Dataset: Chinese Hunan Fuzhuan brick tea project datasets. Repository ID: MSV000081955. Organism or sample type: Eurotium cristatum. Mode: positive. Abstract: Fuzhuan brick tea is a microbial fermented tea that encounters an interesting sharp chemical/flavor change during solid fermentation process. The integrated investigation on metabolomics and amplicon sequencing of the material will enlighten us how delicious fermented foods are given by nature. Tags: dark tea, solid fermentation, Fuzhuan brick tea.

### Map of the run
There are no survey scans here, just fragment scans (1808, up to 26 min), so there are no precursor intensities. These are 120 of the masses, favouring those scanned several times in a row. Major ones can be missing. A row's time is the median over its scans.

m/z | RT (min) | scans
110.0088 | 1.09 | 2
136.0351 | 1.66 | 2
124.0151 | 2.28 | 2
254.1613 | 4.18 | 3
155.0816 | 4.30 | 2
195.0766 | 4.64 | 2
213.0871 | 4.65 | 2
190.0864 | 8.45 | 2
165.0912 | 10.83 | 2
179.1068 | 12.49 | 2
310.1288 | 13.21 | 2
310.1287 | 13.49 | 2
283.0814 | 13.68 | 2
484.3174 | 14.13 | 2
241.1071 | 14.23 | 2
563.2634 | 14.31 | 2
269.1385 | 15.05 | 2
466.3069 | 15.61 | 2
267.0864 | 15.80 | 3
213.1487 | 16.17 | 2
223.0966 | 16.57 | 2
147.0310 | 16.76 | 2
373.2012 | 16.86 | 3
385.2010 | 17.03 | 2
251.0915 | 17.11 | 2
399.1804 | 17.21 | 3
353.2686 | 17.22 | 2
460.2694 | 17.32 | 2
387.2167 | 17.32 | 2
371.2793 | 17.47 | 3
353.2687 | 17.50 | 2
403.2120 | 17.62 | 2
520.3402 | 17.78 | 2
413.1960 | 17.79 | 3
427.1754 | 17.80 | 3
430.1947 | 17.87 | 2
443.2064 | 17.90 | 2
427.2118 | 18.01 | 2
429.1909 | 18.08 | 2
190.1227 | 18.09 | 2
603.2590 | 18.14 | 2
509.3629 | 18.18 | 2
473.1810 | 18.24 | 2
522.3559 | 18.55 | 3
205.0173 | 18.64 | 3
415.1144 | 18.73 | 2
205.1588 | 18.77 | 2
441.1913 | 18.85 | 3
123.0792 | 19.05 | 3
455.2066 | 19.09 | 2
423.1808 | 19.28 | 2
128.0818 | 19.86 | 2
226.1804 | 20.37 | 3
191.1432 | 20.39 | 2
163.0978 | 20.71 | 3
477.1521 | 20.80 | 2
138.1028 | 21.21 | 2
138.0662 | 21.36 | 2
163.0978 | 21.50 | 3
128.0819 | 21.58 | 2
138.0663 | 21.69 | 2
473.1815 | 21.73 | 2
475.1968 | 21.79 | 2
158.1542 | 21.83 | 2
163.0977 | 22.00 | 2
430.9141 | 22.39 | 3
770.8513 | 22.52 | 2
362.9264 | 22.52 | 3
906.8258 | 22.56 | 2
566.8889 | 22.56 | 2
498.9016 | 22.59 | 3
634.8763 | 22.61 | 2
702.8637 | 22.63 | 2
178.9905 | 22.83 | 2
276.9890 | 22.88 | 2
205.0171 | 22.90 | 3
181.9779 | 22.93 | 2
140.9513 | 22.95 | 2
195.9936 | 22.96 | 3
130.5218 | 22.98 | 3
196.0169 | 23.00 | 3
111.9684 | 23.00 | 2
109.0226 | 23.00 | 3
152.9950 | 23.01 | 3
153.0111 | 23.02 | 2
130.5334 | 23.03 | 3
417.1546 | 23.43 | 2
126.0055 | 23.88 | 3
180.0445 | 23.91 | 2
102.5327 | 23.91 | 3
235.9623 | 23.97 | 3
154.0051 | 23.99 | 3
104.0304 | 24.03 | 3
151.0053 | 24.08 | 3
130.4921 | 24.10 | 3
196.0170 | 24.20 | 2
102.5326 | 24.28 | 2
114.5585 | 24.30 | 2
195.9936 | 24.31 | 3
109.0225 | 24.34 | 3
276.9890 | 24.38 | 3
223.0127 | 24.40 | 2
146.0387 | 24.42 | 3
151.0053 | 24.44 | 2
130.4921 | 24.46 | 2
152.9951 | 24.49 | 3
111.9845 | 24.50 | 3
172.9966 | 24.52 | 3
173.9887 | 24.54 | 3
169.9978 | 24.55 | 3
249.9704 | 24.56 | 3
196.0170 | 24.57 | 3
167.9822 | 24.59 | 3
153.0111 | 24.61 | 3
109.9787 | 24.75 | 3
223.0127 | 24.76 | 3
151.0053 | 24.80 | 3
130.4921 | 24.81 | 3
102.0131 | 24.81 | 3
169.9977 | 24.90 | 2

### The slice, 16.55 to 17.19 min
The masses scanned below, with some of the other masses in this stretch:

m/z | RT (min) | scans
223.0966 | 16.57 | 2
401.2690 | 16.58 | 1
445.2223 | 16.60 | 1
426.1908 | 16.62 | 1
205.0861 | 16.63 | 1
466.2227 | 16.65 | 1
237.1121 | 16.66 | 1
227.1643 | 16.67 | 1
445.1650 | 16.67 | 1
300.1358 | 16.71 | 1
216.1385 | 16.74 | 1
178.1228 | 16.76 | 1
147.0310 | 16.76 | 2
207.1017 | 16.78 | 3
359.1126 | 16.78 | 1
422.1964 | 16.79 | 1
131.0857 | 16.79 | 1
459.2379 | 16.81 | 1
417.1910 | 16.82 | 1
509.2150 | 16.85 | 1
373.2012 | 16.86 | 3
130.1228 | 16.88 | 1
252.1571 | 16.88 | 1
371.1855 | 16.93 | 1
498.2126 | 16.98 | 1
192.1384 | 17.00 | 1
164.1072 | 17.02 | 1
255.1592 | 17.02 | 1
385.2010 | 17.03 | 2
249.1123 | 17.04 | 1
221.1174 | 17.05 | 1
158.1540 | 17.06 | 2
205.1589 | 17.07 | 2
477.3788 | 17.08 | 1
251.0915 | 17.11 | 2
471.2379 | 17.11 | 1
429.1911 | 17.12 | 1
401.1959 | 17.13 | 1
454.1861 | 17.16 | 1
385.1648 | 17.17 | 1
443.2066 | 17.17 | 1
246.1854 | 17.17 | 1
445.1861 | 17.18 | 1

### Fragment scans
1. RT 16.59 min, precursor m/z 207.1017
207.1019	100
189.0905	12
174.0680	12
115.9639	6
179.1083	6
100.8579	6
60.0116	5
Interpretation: The ion is C12H15O3+.
Chance of each structure for C12H14O3 [M+H]+:
  Cc1cc(C(=O)O)c(O)c2c1CCCC2 (0.12)
  8-methoxy-3,4-dimethyl-3,4-dihydroisochromen-1-one, COc1cccc2c1C(=O)OC(C)C2C (0.05)
  3-(4-methoxy-2,3-dimethylphenyl)prop-2-enoic acid, COc1ccc(C=CC(=O)O)c(C)c1C (0.04)
  not listed (0.79)
Annotated peaks:
  174.0680 = C11H10O2+•
  189.0905 = C12H13O2+
  207.1019 = precursor

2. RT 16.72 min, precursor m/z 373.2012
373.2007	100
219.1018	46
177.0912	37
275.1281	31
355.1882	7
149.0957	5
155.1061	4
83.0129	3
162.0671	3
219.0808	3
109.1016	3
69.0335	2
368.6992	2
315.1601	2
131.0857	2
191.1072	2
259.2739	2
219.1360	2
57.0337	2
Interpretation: The ion is C22H29O5+.
Annotated peaks:
  69.0335 = C4H5O+
  83.0129 = C4H3O2+
  109.1016 = C8H13+
  131.0857 = C10H11+
  149.0957 = C10H13O+
  155.1061 = C9H15O2+
  177.0912 = C11H13O2+
  191.1072 = C12H15O2+
  219.1018 = C13H15O3+
  275.1281 = C16H19O4+
  315.1601 = C19H23O4+
  373.2007 = precursor

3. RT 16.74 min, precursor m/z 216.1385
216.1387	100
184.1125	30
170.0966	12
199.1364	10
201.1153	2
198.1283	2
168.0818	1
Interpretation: Likely formula C14H17NO ([M+H]+, ion C14H18NO+).
Annotated peaks:
  170.0966 = C12H12N+
  184.1125 = C13H14N+
  198.1283 = C14H16N+
  199.1364 = C14H17N+•
  216.1387 = precursor

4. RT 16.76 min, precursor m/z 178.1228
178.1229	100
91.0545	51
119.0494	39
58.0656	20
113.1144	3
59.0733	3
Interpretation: The ion is C11H16NO+.
Chance of each structure for C11H16NO [M]+:
  (3-formylphenyl)methyl-trimethylazanium, C[N+](C)(C)Cc1cccc(C=O)c1 (0.27)
  (2-formylphenyl)methyl-trimethylazanium, C[N+](C)(C)Cc1ccccc1C=O (0.27)
  trimethyl(phenacyl)azanium, C[N+](C)(C)CC(=O)c1ccccc1 (0.16)
  (4-formylphenyl)methyl-trimethylazanium, C[N+](C)(C)Cc1ccc(C=O)cc1 (0.04)
  not listed (0.26)
Annotated peaks:
  58.0656 = C3H8N+
  91.0545 = C7H7+
  119.0494 = C8H7O+
  178.1229 = precursor

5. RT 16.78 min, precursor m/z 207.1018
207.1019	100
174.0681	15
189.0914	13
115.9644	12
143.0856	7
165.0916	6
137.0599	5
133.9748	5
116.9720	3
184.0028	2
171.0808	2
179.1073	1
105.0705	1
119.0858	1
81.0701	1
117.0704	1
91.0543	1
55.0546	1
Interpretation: The ion is C12H15O3+.
Annotated peaks:
  55.0546 = C4H7+
  81.0701 = C6H9+
  91.0543 = C7H7+
  105.0705 = C8H9+
  117.0704 = C9H9+
  119.0858 = C9H11+
  137.0599 = C8H9O2+
  143.0856 = C11H11+
  165.0916 = C10H13O2+
  171.0808 = C12H11O+
  174.0681 = C11H10O2+•
  179.1073 = C11H15O2+
  189.0914 = C12H13O2+
  207.1019 = precursor

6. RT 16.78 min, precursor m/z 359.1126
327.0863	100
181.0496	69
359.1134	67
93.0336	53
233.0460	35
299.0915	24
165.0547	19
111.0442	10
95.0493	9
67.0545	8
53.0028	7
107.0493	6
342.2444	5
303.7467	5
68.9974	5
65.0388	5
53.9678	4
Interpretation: Likely formula C19H18O7 ([M+H]+, ion C19H19O7+).
Annotated peaks:
  53.0028 = C3HO+
  65.0388 = C5H5+
  67.0545 = C5H7+
  68.9974 = C3HO2+
  93.0336 = C6H5O+
  95.0493 = C6H7O+
  107.0493 = C7H7O+
  111.0442 = C6H7O2+
  165.0547 = C9H9O3+
  181.0496 = C9H9O4+
  299.0915 = C17H15O5+
  327.0863 = C18H15O6+
  359.1134 = precursor

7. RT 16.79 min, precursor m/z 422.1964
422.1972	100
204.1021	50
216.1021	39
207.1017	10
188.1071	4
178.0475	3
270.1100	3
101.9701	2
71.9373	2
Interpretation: Tentative composition C25H28NO5+.
Chance of each structure for C25H27NO5 [M+H]+:
  CCc1oc(-c2ccc(OC)cc2)nc1CCOc1ccc2c(c1)CCC2CC(=O)O (0.12)
  C=CCOc1ccc(C2C3=C(CCCC3=O)N(CCC(=O)O)C3=C2C(=O)CCC3)cc1 (0.04)
  not listed (0.84)
Annotated peaks:
  188.1071 = C12H14NO+
  204.1021 = C12H14NO2+
  207.1017 = C12H15O3+
  216.1021 = C13H14NO2+
  422.1972 = precursor

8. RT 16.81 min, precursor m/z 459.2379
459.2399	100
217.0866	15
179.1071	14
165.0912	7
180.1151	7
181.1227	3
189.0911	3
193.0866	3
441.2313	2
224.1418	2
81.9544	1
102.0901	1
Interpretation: The ion is C26H35O7+.
Annotated peaks:
  165.0912 = C10H13O2+
  179.1071 = C11H15O2+
  180.1151 = C11H16O2+•
  181.1227 = C11H17O2+
  189.0911 = C12H13O2+
  193.0866 = C11H13O3+
  217.0866 = C13H13O3+
  224.1418 = C13H20O3+•
  459.2399 = precursor

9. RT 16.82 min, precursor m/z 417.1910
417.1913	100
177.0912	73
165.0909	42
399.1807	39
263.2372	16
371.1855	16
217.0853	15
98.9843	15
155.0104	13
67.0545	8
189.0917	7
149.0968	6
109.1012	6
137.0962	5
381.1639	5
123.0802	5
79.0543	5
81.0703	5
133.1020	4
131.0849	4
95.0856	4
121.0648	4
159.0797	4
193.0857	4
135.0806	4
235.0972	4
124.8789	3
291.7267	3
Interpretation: The ion is C23H29O7+.
Annotated peaks:
  67.0545 = C5H7+
  79.0543 = C6H7+
  81.0703 = C6H9+
  95.0856 = C7H11+
  109.1012 = C8H13+
  121.0648 = C8H9O+
  123.0802 = C8H11O+
  131.0849 = C10H11+
  133.1020 = C10H13+
  135.0806 = C9H11O+
  137.0962 = C9H13O+
  149.0968 = C10H13O+
  165.0909 = C10H13O2+
  177.0912 = C11H13O2+
  189.0917 = C12H13O2+
  193.0857 = C11H13O3+
  235.0972 = C13H15O4+
  371.1855 = C22H27O5+
  399.1807 = C23H27O6+
  417.1913 = precursor

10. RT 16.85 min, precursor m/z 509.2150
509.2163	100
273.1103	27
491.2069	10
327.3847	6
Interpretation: The ion is C27H34NaO8+.
Annotated peaks:
  273.1103 = C14H18NaO4+
  509.2163 = precursor

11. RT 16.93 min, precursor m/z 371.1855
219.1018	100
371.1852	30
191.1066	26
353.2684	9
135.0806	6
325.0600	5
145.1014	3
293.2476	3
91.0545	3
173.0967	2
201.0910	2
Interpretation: Likely formula C22H26O5 ([M+H]+, ion C22H27O5+).
Annotated peaks:
  135.0806 = C9H11O+
  191.1066 = C12H15O2+
  219.1018 = C13H15O3+
  371.1852 = precursor

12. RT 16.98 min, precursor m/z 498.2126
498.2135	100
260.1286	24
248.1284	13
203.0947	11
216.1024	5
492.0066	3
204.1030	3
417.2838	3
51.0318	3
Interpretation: Tentative composition C27H32NO8+.
Chance of each structure for C27H31NO8 [M+H]+:
  COc1cc(C=CC(=O)OC2CC3C(O)C(OC(=O)c4ccccc4)C(C2)N3C)cc(OC)c1OC (0.42)
  not listed (0.58)
Annotated peaks:
  203.0947 = C12H13NO2+•
  204.1030 = C12H14NO2+
  216.1024 = C13H14NO2+
  248.1284 = C14H18NO3+
  260.1286 = C15H18NO3+
  498.2135 = precursor

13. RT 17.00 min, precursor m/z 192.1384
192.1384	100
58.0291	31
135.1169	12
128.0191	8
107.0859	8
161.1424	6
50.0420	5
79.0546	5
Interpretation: Likely formula C12H17NO ([M+H]+, ion C12H18NO+). Likely class: Benzene and substituted derivatives.
Chance of each structure for C12H17NO [M+H]+:
  3,4-diethyl-N-methylbenzamide, CCc1ccc(C(=O)NC)cc1CC (0.08)
  3,5-diethyl-N-methylbenzamide, CCc1cc(CC)cc(C(=O)NC)c1 (0.06)
  not listed (0.86)
Annotated peaks:
  58.0291 = C2H4NO+
  79.0546 = C6H7+
  107.0859 = C8H11+
  135.1169 = C10H15+
  192.1384 = precursor

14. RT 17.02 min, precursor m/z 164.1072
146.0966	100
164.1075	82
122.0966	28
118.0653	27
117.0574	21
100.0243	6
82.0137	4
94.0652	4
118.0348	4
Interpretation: Likely formula C10H13NO ([M+H]+, ion C10H14NO+).
Annotated peaks:
  117.0574 = C8H7N+•
  118.0653 = C8H8N+
  122.0966 = C8H12N+
  146.0966 = C10H12N+
  164.1075 = precursor

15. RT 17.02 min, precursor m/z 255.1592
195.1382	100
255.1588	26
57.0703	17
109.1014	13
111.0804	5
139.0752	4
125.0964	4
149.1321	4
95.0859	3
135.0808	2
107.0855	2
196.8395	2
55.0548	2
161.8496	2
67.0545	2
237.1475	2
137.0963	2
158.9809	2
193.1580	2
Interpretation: The ion is C14H23O4+.
Annotated peaks:
  57.0703 = C4H9+
  109.1014 = C8H13+
  111.0804 = C7H11O+
  139.0752 = C8H11O2+
  195.1382 = C12H19O2+
  255.1588 = precursor

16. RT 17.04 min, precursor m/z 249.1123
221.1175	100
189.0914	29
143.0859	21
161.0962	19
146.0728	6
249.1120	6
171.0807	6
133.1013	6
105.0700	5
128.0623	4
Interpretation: The ion is C14H17O4+.
Annotated peaks:
  105.0700 = C8H9+
  133.1013 = C10H13+
  143.0859 = C11H11+
  161.0962 = C11H13O+
  171.0807 = C12H11O+
  189.0914 = C12H13O2+
  221.1175 = C13H17O3+
  249.1120 = precursor

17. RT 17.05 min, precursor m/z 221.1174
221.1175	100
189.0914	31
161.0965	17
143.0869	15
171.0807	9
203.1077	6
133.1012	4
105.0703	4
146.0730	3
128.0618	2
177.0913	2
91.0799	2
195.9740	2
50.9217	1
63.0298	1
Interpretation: The ion is C13H17O3+.
Annotated peaks:
  105.0703 = C8H9+
  133.1012 = C10H13+
  146.0730 = C10H10O+•
  161.0965 = C11H13O+
  171.0807 = C12H11O+
  177.0913 = C11H13O2+
  189.0914 = C12H13O2+
  203.1077 = C13H15O2+
  221.1175 = precursor

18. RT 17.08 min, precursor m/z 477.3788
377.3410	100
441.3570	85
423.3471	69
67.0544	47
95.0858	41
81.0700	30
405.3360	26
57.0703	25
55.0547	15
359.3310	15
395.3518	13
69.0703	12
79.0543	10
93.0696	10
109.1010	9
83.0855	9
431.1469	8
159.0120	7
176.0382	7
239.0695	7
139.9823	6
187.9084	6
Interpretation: Losses from the precursor: 3 H2O to 423.3471. Small ions: 109.1010 C8H13+, 95.0858 C7H11+, 93.0696 C7H9+, 83.0855 C6H11+, 81.0700 C6H9+, 79.0543 C6H7+, 69.0703 C5H9+, 67.0544 C5H7+, 57.0703 C4H9+, 55.0547 C4H7+. No confident formula. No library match.

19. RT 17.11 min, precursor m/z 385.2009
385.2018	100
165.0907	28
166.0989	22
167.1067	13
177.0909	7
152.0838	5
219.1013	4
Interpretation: Tentative composition C23H29O5+.
Chance of each structure for C23H28O5 [M+H]+:
  COC(=O)c1cc(CCC2(C)CCc3c(C)c(O)c(C)c(C)c3O2)ccc1O (0.12)
  not listed (0.88)
Annotated peaks:
  152.0838 = C9H12O2+•
  165.0907 = C10H13O2+
  166.0989 = C10H14O2+•
  167.1067 = C10H15O2+
  177.0909 = C11H13O2+
  219.1013 = C13H15O3+
  385.2018 = precursor

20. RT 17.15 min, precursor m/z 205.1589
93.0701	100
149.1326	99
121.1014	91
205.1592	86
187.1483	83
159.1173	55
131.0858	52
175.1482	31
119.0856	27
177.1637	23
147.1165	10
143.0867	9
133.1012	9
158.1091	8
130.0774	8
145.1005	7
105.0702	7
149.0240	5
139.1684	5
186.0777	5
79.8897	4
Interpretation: The ion is C14H21O+.
Annotated peaks:
  93.0701 = C7H9+
  105.0702 = C8H9+
  119.0856 = C9H11+
  121.1014 = C9H13+
  131.0858 = C10H11+
  133.1012 = C10H13+
  143.0867 = C11H11+
  145.1005 = C11H13+
  147.1165 = C11H15+
  149.1326 = C11H17+
  159.1173 = C12H15+
  175.1482 = C13H19+
  177.1637 = C13H21+
  187.1483 = C14H19+
  205.1592 = precursor

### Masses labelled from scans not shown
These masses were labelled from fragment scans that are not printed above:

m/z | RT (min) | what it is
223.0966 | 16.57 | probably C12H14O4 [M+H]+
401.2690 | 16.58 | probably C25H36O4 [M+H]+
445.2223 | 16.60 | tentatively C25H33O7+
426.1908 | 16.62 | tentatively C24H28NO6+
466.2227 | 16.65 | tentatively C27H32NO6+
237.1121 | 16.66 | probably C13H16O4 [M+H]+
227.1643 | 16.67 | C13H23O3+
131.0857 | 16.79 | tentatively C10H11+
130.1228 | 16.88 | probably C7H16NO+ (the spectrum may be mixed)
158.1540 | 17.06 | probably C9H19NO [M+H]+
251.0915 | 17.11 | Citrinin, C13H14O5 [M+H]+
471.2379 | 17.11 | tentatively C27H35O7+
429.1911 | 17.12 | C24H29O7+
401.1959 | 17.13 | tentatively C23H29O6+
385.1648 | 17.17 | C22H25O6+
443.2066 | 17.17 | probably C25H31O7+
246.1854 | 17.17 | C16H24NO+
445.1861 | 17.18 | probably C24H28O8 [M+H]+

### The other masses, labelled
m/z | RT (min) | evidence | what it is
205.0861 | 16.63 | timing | probably [M+H-H2O]+ of the molecule that gives 223.0966 (C12H14O4)
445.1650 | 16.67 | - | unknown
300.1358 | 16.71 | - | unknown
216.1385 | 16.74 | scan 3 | probably C14H17NO [M+H]+
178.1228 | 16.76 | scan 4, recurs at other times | C11H16NO+ (perhaps background, or a peak's tail)
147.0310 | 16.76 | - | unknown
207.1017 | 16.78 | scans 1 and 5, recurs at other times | C12H15O3+ (perhaps background, or a peak's tail)
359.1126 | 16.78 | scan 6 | probably C19H18O7 [M+H]+
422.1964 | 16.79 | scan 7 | tentatively C25H28NO5+
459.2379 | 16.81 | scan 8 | C26H35O7+
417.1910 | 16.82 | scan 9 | C23H29O7+
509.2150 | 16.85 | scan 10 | C27H34NaO8+
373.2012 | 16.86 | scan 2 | C22H29O5+
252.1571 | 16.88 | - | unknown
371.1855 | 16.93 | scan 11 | probably C22H26O5 [M+H]+
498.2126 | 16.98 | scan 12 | tentatively C27H32NO8+
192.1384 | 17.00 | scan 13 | probably C12H17NO [M+H]+
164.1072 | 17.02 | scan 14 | probably C10H13NO [M+H]+
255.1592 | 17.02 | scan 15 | C14H23O4+
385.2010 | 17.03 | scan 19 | tentatively C23H29O5+
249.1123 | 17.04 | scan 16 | C14H17O4+
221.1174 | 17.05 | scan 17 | C13H17O3+
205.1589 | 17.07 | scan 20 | C14H21O+
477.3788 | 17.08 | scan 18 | unknown
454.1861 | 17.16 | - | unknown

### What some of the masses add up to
- At 16.57 min, 2 masses probably come from one molecule, C12H14O4: 223.0966 [M+H]+ and 205.0861 [M+H-H2O]+.